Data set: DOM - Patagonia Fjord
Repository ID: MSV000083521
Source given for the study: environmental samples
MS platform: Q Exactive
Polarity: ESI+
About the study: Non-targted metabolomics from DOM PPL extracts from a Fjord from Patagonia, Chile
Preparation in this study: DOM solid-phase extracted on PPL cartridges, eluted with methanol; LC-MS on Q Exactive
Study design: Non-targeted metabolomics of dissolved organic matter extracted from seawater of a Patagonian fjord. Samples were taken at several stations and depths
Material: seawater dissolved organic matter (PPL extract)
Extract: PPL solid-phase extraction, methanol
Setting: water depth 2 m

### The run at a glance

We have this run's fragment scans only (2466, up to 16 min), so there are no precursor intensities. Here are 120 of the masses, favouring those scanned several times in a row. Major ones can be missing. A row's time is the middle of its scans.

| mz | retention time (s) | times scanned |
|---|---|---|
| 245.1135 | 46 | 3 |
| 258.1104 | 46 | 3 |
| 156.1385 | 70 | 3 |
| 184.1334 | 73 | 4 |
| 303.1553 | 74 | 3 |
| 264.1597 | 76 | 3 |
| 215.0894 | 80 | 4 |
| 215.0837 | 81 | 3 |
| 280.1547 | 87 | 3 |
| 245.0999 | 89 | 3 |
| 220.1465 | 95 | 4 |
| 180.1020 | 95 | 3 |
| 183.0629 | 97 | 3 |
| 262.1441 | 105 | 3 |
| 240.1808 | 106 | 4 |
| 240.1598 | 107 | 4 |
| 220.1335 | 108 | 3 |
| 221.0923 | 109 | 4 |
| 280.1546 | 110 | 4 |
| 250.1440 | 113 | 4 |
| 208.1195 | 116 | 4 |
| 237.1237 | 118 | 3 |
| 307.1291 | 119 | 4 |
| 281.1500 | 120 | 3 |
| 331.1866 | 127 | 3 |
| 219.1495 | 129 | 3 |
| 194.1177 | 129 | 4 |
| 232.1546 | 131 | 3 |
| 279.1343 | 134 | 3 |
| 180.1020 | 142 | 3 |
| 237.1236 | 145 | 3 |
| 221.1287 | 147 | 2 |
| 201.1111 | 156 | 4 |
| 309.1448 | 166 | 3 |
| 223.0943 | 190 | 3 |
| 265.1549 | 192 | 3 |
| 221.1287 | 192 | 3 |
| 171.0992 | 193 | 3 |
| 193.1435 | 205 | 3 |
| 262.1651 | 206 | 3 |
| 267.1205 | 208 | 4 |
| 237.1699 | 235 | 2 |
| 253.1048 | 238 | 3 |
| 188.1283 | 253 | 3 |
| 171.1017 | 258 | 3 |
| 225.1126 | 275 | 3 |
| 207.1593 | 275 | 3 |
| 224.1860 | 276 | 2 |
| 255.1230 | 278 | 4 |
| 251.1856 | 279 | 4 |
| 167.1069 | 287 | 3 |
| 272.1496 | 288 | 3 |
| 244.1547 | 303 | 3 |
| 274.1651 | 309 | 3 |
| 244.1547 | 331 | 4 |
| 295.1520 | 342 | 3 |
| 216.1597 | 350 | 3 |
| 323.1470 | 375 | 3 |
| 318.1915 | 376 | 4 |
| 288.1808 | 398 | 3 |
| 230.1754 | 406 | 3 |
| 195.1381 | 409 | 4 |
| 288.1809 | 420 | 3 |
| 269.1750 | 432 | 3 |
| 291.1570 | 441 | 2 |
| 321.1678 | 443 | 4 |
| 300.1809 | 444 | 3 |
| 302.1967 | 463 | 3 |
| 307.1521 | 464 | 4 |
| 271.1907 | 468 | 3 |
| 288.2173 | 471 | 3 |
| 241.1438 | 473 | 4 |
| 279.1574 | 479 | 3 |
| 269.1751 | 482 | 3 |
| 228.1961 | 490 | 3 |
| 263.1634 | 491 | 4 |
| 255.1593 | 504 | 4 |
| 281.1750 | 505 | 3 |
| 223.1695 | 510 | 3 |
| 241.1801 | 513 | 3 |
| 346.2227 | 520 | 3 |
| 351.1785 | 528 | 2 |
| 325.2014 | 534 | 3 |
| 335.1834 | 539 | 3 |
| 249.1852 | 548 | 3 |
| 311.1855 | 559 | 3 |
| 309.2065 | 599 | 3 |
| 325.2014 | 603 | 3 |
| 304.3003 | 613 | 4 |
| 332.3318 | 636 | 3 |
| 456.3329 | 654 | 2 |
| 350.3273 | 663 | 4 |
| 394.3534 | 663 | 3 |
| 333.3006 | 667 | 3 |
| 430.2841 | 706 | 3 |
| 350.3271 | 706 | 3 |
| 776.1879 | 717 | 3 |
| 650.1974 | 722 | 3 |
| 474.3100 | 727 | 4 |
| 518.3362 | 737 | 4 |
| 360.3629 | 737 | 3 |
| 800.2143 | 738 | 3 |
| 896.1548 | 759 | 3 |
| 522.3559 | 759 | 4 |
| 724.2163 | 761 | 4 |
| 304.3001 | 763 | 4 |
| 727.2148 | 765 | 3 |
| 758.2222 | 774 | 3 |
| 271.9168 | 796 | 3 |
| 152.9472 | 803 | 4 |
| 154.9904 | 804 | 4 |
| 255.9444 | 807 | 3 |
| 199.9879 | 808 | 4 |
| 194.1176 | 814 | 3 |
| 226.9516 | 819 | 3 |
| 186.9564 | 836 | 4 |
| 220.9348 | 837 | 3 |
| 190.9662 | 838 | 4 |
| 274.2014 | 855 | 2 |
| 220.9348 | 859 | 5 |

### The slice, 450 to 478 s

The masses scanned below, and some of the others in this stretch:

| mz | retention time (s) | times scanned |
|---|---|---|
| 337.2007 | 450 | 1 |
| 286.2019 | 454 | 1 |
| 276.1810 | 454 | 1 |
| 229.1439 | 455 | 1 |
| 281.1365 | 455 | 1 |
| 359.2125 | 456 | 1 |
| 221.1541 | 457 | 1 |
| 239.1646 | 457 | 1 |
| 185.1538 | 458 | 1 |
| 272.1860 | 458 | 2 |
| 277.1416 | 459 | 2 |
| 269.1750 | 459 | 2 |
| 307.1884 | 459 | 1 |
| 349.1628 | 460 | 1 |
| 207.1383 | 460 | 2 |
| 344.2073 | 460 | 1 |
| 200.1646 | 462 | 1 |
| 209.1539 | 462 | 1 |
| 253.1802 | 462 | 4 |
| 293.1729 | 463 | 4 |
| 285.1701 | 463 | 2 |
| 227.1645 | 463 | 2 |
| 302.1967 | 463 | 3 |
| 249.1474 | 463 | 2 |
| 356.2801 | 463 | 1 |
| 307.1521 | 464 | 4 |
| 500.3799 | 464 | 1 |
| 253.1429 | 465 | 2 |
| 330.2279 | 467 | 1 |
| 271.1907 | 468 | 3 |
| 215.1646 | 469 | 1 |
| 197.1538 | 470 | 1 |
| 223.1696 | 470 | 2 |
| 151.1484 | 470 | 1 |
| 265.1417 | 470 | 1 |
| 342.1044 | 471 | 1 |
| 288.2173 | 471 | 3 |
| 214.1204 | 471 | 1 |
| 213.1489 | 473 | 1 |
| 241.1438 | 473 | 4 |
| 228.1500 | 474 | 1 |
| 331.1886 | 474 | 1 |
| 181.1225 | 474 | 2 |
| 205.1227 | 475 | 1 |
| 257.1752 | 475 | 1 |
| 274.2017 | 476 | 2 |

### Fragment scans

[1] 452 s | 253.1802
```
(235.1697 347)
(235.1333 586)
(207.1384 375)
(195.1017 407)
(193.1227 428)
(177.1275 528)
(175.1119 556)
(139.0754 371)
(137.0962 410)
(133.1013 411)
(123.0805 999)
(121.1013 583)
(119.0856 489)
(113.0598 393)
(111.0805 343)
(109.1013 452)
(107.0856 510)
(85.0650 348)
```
Ion C15H25O3+, likely [M+H]+ of C15H24O3; structure open.
Peak formulas, by exact mass: 85.0650 C5H9O+; 107.0856 C8H11+; 109.1013 C8H13+; 111.0805 C7H11O+; 113.0598 C6H9O2+; 119.0856 C9H11+; 133.1013 C10H13+; 137.0962 C9H13O+; 139.0754 C8H11O2+; 175.1119 C12H15O+; 177.1275 C12H17O+ loss of C3H8O2; 193.1227 C12H17O2+ loss of C3H8O; 195.1017 C11H15O3+ loss of C4H10; 207.1384 C13H19O2+ loss of C2H6O; 235.1697 C15H23O2+ loss of H2O

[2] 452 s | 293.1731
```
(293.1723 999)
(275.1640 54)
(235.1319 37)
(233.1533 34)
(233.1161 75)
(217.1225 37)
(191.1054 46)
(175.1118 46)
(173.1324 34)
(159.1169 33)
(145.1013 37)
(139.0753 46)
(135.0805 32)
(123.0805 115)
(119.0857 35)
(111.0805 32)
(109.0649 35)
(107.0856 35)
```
Ion C15H26NaO4+, likely [M+Na]+ of C15H26O4; structure open. This scan alone may not settle the call.
Peak formulas, by exact mass: 107.0856 C8H11+; 109.0649 C7H9O+; 111.0805 C7H11O+; 119.0857 C9H11+; 135.0805 C9H11O+; 139.0753 C8H11O2+; 145.1013 C11H13+; 159.1169 C12H15+; 173.1324 C13H17+; 175.1118 C12H15O+; 233.1533 C15H21O2+; 293.1723 C15H26NaO4+ precursor

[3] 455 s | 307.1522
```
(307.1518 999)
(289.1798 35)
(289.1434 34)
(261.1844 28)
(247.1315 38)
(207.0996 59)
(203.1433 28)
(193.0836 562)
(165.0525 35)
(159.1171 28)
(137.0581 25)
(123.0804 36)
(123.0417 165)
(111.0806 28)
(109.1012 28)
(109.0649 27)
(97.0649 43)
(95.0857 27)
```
Ion C15H24NaO5+, likely [M+Na]+ of C15H24O5; structure open.
Peak formulas, by exact mass: 95.0857 C7H11+; 97.0649 C6H9O+; 109.0649 C7H9O+; 109.1012 C8H13+; 111.0806 C7H11O+; 123.0417 C5H8NaO2+; 137.0581 C6H10NaO2+; 159.1171 C12H15+; 165.0525 C7H10NaO3+; 193.0836 C9H14NaO3+; 203.1433 C14H19O+; 207.0996 C10H16NaO3+; 247.1315 C13H20NaO3+ loss of C2H4O2; 307.1518 C15H24NaO5+ precursor

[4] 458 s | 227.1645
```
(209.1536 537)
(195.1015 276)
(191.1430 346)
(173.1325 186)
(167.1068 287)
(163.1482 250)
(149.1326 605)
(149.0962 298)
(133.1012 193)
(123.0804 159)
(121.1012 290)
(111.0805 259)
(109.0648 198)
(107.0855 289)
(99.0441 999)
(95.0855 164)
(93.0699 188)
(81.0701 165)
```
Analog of 7-methylidene-10-oxo-4-propan-2-ylundec-5-enoic acid (C=C(C=CC(CCC(=O)O)C(C)C)CCC(C)=O); mass difference -26.0157, -C2H2. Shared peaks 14, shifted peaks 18. That gives C13H22O3 ([M+H]+). Treat the relationship as a lead only.
Peak formulas, by exact mass: 81.0701 C6H9+; 93.0699 C7H9+; 95.0855 C7H11+; 99.0441 C5H7O2+; 107.0855 C8H11+; 109.0648 C7H9O+; 111.0805 C7H11O+; 133.1012 C10H13+; 149.0962 C10H13O+; 149.1326 C11H17+ loss of C2H6O3; 163.1482 C12H19+ loss of CH2O2 + H2O; 173.1325 C13H17+ loss of 3 H2O; 191.1430 C13H19O+ loss of 2 H2O; 209.1536 C13H21O2+ loss of H2O

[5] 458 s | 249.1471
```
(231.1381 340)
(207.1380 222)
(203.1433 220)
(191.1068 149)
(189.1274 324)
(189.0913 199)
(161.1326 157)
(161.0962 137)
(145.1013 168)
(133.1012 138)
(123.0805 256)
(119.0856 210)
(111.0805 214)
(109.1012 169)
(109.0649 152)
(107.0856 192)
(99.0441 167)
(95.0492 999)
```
Elutes with scan 4, and together they fit one molecule, C13H22O3, as [M+H]+ there and [M+Na]+ here. Going by this scan only: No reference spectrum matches. Formula: undetermined. By mass alone: 161.1326 C12H17+, 145.1013 C11H13+, 133.1012 C10H13+, 119.0856 C9H11+, 111.0805 C7H11O+, 109.1012 C8H13+, 109.0649 C7H9O+, 107.0856 C8H11+, 99.0441 C5H7O2+, 95.0492 C6H7O+.

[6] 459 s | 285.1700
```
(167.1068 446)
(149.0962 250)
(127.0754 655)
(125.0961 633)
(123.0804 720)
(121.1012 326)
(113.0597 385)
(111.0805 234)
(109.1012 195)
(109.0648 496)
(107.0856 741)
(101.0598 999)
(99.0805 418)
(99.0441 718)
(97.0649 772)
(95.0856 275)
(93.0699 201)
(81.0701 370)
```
Elutes with scan 3, and together they fit one molecule, C15H24O5, as [M+Na]+ there and [M+H]+ here. The ion is then C15H25O5+.
Peak formulas, by exact mass: 81.0701 C6H9+; 93.0699 C7H9+; 95.0856 C7H11+; 97.0649 C6H9O+; 99.0441 C5H7O2+; 99.0805 C6H11O+; 101.0598 C5H9O2+; 107.0856 C8H11+; 109.0648 C7H9O+; 109.1012 C8H13+; 111.0805 C7H11O+; 113.0597 C6H9O2+; 125.0961 C8H13O+; 127.0754 C7H11O2+; 149.0962 C10H13O+; 167.1068 C10H15O2+

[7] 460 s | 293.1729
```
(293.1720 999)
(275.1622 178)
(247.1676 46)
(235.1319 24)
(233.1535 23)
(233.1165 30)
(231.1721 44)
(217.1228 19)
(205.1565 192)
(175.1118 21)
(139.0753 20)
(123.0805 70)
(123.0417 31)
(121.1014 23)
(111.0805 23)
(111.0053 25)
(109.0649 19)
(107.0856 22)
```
Ion C15H26NaO4+, likely [M+Na]+ of C15H26O4; structure open. This scan alone may not settle the call.
Peak formulas, by exact mass: 107.0856 C8H11+; 109.0649 C7H9O+; 111.0053 C3H4NaO3+; 111.0805 C7H11O+; 123.0417 C5H8NaO2+; 139.0753 C8H11O2+; 175.1118 C12H15O+; 205.1565 C12H22NaO+ loss of C3H4O3; 231.1721 C14H24NaO+ loss of CH2O3; 233.1535 C15H21O2+; 247.1676 C14H24NaO2+ loss of CH2O2; 275.1622 C15H24NaO3+ loss of H2O; 293.1720 C15H26NaO4+ precursor

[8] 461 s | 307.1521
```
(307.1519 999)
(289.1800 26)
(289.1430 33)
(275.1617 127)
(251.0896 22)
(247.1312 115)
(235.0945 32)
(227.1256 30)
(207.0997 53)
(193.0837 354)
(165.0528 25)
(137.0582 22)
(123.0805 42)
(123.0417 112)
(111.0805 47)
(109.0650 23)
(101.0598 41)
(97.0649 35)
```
Ion C15H24NaO5+, likely [M+Na]+ of C15H24O5; structure open.
Peak formulas, by exact mass: 97.0649 C6H9O+; 101.0598 C5H9O2+; 109.0650 C7H9O+; 111.0805 C7H11O+; 123.0417 C5H8NaO2+; 137.0582 C6H10NaO2+; 165.0528 C7H10NaO3+; 193.0837 C9H14NaO3+; 207.0997 C10H16NaO3+; 227.1256 C10H20NaO4+ loss of C5H4O; 235.0945 C11H16NaO4+ loss of C4H8O; 247.1312 C13H20NaO3+ loss of C2H4O2; 251.0896 C11H16NaO5+ loss of C4H8; 307.1519 C15H24NaO5+ precursor

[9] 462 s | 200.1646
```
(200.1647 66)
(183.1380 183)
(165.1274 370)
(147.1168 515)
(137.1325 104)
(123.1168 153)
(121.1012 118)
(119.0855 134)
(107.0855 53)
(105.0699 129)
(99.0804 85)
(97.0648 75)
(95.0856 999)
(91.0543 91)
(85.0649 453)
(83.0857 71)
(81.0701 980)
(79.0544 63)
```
Composition C11H22NO2+; not identified further.
Peak formulas, by exact mass: 79.0544 C6H7+; 81.0701 C6H9+; 83.0857 C6H11+; 85.0649 C5H9O+; 91.0543 C7H7+; 95.0856 C7H11+; 97.0648 C6H9O+; 99.0804 C6H11O+; 105.0699 C8H9+; 107.0855 C8H11+; 119.0855 C9H11+; 123.1168 C9H15+ loss of C2H7NO2; 137.1325 C10H17+ loss of CH5NO2; 147.1168 C11H15+ loss of 2 H2O + NH3; 165.1274 C11H17O+ loss of H2O + NH3; 183.1380 C11H19O2+ loss of NH3; 200.1647 C11H22NO2+ precursor

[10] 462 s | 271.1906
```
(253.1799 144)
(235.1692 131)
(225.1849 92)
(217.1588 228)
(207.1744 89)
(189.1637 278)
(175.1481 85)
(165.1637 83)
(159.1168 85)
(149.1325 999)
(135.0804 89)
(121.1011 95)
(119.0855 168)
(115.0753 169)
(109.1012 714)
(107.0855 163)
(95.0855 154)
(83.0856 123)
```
Composition C15H27O4+; not identified further.
Peak formulas, by exact mass: 83.0856 C6H11+; 95.0855 C7H11+; 107.0855 C8H11+; 109.1012 C8H13+; 115.0753 C6H11O2+; 119.0855 C9H11+; 135.0804 C9H11O+; 149.1325 C11H17+; 159.1168 C12H15+; 165.1637 C12H21+; 175.1481 C13H19+; 189.1637 C14H21+; 207.1744 C14H23O+ loss of CH2O2 + H2O; 217.1588 C15H21O+ loss of 3 H2O; 225.1849 C14H25O2+ loss of CH2O2; 235.1692 C15H23O2+ loss of 2 H2O; 253.1799 C15H25O3+ loss of H2O

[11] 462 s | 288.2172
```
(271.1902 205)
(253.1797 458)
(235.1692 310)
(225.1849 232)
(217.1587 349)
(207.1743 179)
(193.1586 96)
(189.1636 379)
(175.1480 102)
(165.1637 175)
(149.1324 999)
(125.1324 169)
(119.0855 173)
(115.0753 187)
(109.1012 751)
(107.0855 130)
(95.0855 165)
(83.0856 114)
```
Composition C15H30NO4+; not identified further.
Peak formulas, by exact mass: 83.0856 C6H11+; 95.0855 C7H11+; 107.0855 C8H11+; 109.1012 C8H13+; 115.0753 C6H11O2+; 119.0855 C9H11+; 125.1324 C9H17+; 149.1324 C11H17+; 165.1637 C12H21+; 175.1480 C13H19+; 189.1636 C14H21+; 193.1586 C13H21O+; 207.1743 C14H23O+; 217.1587 C15H21O+; 225.1849 C14H25O2+ loss of CH5NO2; 235.1692 C15H23O2+ loss of 2 H2O + NH3; 253.1797 C15H25O3+ loss of H2O + NH3; 271.1902 C15H27O4+ loss of NH3

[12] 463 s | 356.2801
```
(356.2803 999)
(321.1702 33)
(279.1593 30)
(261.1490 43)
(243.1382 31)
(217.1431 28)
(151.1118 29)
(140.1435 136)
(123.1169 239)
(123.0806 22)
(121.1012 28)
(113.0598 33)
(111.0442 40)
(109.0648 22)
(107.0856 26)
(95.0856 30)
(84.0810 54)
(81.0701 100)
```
Ion C20H38NO4+, likely [M+H]+ of C20H37NO4; structure open. Class: Fatty Acyls.
Peak formulas, by exact mass: 81.0701 C6H9+; 84.0810 C5H10N+; 95.0856 C7H11+; 107.0856 C8H11+; 109.0648 C7H9O+; 111.0442 C6H7O2+; 113.0598 C6H9O2+; 123.1169 C9H15+; 140.1435 C9H18N+; 151.1118 C10H15O+; 217.1431 C11H21O4+; 356.2803 C20H38NO4+ precursor

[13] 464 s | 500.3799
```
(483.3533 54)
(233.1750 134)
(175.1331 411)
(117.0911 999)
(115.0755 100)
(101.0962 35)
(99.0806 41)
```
[M+NH4]+ of C24H50O9, probably PPG (8), CC(O)COC(C)COC(C)COC(C)COC(C)COC(C)COC(C)COC(C)CO.
Ranked candidates for C24H50O9 [M+NH4]+: PPG (8), CC(O)COC(C)COC(C)COC(C)COC(C)COC(C)COC(C)COC(C)CO, p=0.77; OCCCOCCCOCCCOCCCOCCCOCCCOCCCOCCCO, p=0.05; CC(O)COC(C)COC(C)COC(C)COCC(C)OCC(C)OCC(C)OCC(C)O, p=0.04; not listed, p=0.14
Peak formulas, by exact mass: 99.0806 C6H11O+; 115.0755 C6H11O2+; 117.0911 C6H13O2+; 175.1331 C9H19O3+; 233.1750 C12H25O4+; 483.3533 C24H51O9+ loss of NH3

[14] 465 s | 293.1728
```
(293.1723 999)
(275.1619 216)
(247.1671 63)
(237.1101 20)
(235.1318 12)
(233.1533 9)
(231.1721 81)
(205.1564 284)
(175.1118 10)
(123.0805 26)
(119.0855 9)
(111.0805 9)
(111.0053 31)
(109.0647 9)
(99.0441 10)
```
Ion C15H26NaO4+, likely [M+Na]+ of C15H26O4; structure open.
Peak formulas, by exact mass: 111.0053 C3H4NaO3+; 205.1564 C12H22NaO+ loss of C3H4O3; 231.1721 C14H24NaO+ loss of CH2O3; 237.1101 C11H18NaO4+ loss of C4H8; 247.1671 C14H24NaO2+ loss of CH2O2; 275.1619 C15H24NaO3+ loss of H2O; 293.1723 C15H26NaO4+ precursor

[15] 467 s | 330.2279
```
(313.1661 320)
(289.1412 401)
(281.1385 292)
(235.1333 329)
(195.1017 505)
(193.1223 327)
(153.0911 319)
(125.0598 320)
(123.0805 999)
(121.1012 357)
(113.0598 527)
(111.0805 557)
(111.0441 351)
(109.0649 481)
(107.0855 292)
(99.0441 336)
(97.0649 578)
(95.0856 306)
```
Best ion formula, uncertain: C17H32NO5+.
Peak formulas, by exact mass: 95.0856 C7H11+; 97.0649 C6H9O+; 99.0441 C5H7O2+; 107.0855 C8H11+; 109.0649 C7H9O+; 111.0441 C6H7O2+; 111.0805 C7H11O+; 113.0598 C6H9O2+; 125.0598 C7H9O2+; 153.0911 C9H13O2+; 235.1333 C14H19O3+

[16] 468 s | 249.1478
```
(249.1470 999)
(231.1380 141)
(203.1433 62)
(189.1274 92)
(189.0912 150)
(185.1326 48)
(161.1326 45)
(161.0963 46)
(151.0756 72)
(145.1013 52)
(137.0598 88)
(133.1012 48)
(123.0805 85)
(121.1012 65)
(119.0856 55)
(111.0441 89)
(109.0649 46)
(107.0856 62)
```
Comes out with scan 4, and together they fit one molecule, C13H22O3, as [M+H]+ there and [M+Na]+ here. Without that clue: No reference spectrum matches. Formula: undetermined. Neutral losses: H2O to 231.1380, C2H4O2 to 189.1274, CH2O2 + H2O to 185.1326. By mass alone: 161.1326 C12H17+, 151.0756 C9H11O2+, 145.1013 C11H13+, 137.0598 C8H9O2+, 133.1012 C10H13+, 119.0856 C9H11+, 111.0441 C6H7O2+, 109.0649 C7H9O+, 107.0856 C8H11+.

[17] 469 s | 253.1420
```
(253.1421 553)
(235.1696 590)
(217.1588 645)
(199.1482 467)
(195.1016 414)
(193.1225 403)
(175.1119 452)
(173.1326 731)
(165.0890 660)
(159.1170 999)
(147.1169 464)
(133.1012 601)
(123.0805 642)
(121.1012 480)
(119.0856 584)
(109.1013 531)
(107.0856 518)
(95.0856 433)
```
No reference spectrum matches. Formula: undetermined. By mass alone: 173.1326 C13H17+, 159.1170 C12H15+, 147.1169 C11H15+, 133.1012 C10H13+, 119.0856 C9H11+, 109.1013 C8H13+, 107.0856 C8H11+, 95.0856 C7H11+.

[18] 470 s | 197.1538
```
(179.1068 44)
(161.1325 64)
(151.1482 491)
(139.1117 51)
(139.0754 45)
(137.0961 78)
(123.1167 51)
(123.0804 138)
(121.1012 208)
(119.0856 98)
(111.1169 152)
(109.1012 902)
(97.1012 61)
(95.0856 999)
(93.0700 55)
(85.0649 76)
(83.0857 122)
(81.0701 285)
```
Composition C12H21O2+; not identified further.
Peak formulas, by exact mass: 81.0701 C6H9+; 83.0857 C6H11+; 85.0649 C5H9O+; 93.0700 C7H9+; 95.0856 C7H11+; 97.1012 C7H13+; 109.1012 C8H13+ loss of C4H8O2; 111.1169 C8H15+ loss of C4H6O2; 119.0856 C9H11+; 123.1167 C9H15+ loss of C3H6O2; 137.0961 C9H13O+ loss of C3H8O; 139.0754 C8H11O2+ loss of C4H10; 139.1117 C9H15O+ loss of C3H6O; 151.1482 C11H19+ loss of CH2O2; 161.1325 C12H17+ loss of 2 H2O

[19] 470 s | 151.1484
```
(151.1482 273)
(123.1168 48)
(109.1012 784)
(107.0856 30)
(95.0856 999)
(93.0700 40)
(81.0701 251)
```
Composition C11H19+; not identified further.
Peak formulas, by exact mass: 81.0701 C6H9+ loss of C5H10; 93.0700 C7H9+ loss of C4H10; 95.0856 C7H11+ loss of C4H8; 109.1012 C8H13+ loss of C3H6; 123.1168 C9H15+ loss of C2H4; 151.1482 C11H19+ precursor

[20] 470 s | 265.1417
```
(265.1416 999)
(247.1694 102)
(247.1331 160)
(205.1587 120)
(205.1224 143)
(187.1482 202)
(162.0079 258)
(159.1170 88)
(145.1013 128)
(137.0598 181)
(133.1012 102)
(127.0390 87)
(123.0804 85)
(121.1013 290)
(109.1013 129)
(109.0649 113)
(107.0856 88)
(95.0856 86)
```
Composition C13H22NaO4+; not identified further. Another ion of the same compound would help confirm this.
Peak formulas, by exact mass: 95.0856 C7H11+; 107.0856 C8H11+; 109.0649 C7H9O+; 109.1013 C8H13+; 127.0390 C6H7O3+; 133.1012 C10H13+; 137.0598 C8H9O2+; 145.1013 C11H13+; 159.1170 C12H15+; 205.1224 C13H17O2+; 265.1416 C13H22NaO4+ precursor

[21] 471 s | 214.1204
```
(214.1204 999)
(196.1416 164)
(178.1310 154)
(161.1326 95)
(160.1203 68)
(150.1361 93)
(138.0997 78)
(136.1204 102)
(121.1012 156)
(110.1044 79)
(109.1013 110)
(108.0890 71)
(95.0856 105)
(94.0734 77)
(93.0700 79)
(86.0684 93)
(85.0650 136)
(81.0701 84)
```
Composition C12H17NNaO+; not identified further. Another ion of the same compound would help confirm this.

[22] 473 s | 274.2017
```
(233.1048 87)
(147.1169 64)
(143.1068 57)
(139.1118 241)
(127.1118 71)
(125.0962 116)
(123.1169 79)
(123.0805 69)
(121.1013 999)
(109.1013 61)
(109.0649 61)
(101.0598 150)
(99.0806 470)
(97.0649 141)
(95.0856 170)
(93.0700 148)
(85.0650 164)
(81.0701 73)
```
Composition C14H28NO4+; not identified further.
Peak formulas, by exact mass: 81.0701 C6H9+; 85.0650 C5H9O+; 93.0700 C7H9+; 95.0856 C7H11+; 97.0649 C6H9O+; 99.0806 C6H11O+; 101.0598 C5H9O2+; 109.0649 C7H9O+; 109.1013 C8H13+; 123.1169 C9H15+; 125.0962 C8H13O+; 127.1118 C8H15O+; 139.1118 C9H15O+; 143.1068 C8H15O2+; 147.1169 C11H15+

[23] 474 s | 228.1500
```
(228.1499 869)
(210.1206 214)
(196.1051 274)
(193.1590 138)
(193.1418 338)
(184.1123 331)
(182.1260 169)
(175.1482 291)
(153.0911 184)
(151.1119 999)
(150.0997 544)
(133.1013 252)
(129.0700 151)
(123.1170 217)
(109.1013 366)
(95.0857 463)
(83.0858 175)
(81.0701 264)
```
Best ion formula, uncertain: C14H18N3+. This spectrum alone may not be enough to confirm it.

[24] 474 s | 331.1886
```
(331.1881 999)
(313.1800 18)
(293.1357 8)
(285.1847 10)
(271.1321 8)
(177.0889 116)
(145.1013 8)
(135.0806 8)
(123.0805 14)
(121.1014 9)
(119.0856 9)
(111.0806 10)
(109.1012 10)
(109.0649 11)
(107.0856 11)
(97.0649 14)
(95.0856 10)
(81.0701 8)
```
Composition C18H28NaO4+; not identified further. Another ion of the same compound would help confirm this.
Peak formulas, by exact mass: 81.0701 C6H9+; 95.0856 C7H11+; 97.0649 C6H9O+; 107.0856 C8H11+; 109.0649 C7H9O+; 109.1012 C8H13+; 111.0806 C7H11O+; 119.0856 C9H11+; 135.0806 C9H11O+; 145.1013 C11H13+; 177.0889 C9H14NaO2+; 331.1881 C18H28NaO4+ precursor

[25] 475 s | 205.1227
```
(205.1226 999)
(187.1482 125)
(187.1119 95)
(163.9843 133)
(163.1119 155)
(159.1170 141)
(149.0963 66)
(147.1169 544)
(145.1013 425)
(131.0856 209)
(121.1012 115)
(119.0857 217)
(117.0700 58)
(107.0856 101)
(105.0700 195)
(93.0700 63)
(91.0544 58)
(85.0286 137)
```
Composition C13H17O2+; not identified further.
Peak formulas, by exact mass: 85.0286 C4H5O2+; 91.0544 C7H7+; 93.0700 C7H9+; 105.0700 C8H9+; 107.0856 C8H11+ loss of C5H6O2; 117.0700 C9H9+ loss of C4H8O2; 119.0857 C9H11+ loss of C4H6O2; 131.0856 C10H11+ loss of C3H6O2; 145.1013 C11H13+ loss of C2H4O2; 147.1169 C11H15+ loss of C2H2O2; 149.0963 C10H13O+ loss of C3H4O; 159.1170 C12H15+ loss of CH2O2; 163.1119 C11H15O+ loss of C2H2O; 187.1119 C13H15O+ loss of H2O; 205.1226 C13H17O2+ precursor

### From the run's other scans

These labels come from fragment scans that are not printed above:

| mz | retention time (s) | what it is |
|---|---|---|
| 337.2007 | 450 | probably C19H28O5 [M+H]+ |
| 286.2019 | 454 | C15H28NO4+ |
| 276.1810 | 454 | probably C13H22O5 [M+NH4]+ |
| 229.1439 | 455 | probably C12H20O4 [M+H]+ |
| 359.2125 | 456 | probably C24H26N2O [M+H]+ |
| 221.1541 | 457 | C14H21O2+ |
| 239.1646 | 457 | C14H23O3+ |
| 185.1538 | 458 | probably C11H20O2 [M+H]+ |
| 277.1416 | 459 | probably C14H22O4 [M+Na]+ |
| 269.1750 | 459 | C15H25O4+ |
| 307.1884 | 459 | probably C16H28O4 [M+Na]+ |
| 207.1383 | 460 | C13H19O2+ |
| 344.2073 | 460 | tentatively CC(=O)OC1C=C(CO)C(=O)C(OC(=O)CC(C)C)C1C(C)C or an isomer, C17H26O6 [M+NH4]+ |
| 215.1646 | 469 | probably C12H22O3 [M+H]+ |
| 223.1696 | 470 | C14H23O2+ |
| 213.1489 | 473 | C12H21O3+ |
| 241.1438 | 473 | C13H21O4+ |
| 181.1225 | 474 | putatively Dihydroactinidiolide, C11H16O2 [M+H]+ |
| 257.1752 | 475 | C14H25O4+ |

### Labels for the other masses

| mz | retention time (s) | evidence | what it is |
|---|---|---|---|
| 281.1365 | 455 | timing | probably [M+Na]+ of the molecule that gives 276.1810 (C13H22O5) |
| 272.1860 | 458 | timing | probably [M+NH4]+ of the molecule that gives 277.1416 (C14H22O4) |
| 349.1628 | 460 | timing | probably [M+Na]+ of the molecule that gives 344.2073 (tentatively CC(=O)OC1C=C(CO)C(=O)C(OC(=O)CC(C)C)C1C(C)C or an isomer) |
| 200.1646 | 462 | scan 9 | C11H22NO2+ |
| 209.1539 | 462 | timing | probably [M+H-H2O]+ of the molecule that gives 227.1645 (C13H22O3) |
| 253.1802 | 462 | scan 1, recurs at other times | probably C15H24O3 [M+H]+ (perhaps background, or a peak's tail) |
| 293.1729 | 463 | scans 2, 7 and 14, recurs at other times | probably C15H26O4 [M+Na]+ (perhaps background, or a peak's tail) |
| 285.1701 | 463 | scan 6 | probably C15H24O5 [M+H]+ |
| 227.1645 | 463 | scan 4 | probably C13H22O3 [M+H]+ |
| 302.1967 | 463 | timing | probably [M+NH4]+ of the molecule that gives 285.1701 (C15H24O5) |
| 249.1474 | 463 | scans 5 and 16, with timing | probably [M+Na]+ of the molecule that gives 227.1645 (C13H22O3) |
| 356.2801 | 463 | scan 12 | probably C20H37NO4 [M+H]+ |
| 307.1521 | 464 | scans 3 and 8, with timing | probably [M+Na]+ of the molecule that gives 285.1701 (C15H24O5) |
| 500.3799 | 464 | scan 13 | likely PPG (8), C24H50O9 [M+NH4]+, usually a lab contaminant |
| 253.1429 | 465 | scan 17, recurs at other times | unlabelled (perhaps background, or a peak's tail) |
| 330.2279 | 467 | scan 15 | tentatively C17H32NO5+ |
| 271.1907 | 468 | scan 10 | C15H27O4+ |
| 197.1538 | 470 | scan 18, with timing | probably [M+H-H2O]+ of the molecule that gives 215.1646 (C12H22O3) |
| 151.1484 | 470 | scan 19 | C11H19+ |
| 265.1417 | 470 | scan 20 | probably C13H22NaO4+ |
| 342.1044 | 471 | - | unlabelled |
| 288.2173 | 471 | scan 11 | C15H30NO4+ |
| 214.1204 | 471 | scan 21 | probably C12H17NNaO+ |
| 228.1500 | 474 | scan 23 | tentatively C14H18N3+ |
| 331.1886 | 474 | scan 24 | probably C18H28NaO4+ |
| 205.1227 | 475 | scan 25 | C13H17O2+ |
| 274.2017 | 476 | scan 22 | C14H28NO4+ |

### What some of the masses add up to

- At 454 s, 2 masses probably come from one molecule, C13H22O5: 276.1810 [M+NH4]+ and 281.1365 [M+Na]+.
- At 459 s, 2 masses probably come from one molecule, C14H22O4: 277.1416 [M+Na]+ and 272.1860 [M+NH4]+.
- At 460 s, 2 masses probably come from one molecule, tentatively CC(=O)OC1C=C(CO)C(=O)C(OC(=O)CC(C)C)C1C(C)C or an isomer (C17H26O6): 344.2073 [M+NH4]+ and 349.1628 [M+Na]+.
- At 463 s, 3 masses probably come from one molecule, C15H24O5: 285.1701 [M+H]+, 307.1521 [M+Na]+ and 302.1967 [M+NH4]+.
- At 463 s, 3 masses probably come from one molecule, C13H22O3: 227.1645 [M+H]+, 249.1474 [M+Na]+ and 209.1539 [M+H-H2O]+.
- At 469 s, 2 masses probably come from one molecule, C12H22O3: 215.1646 [M+H]+ and 197.1538 [M+H-H2O]+.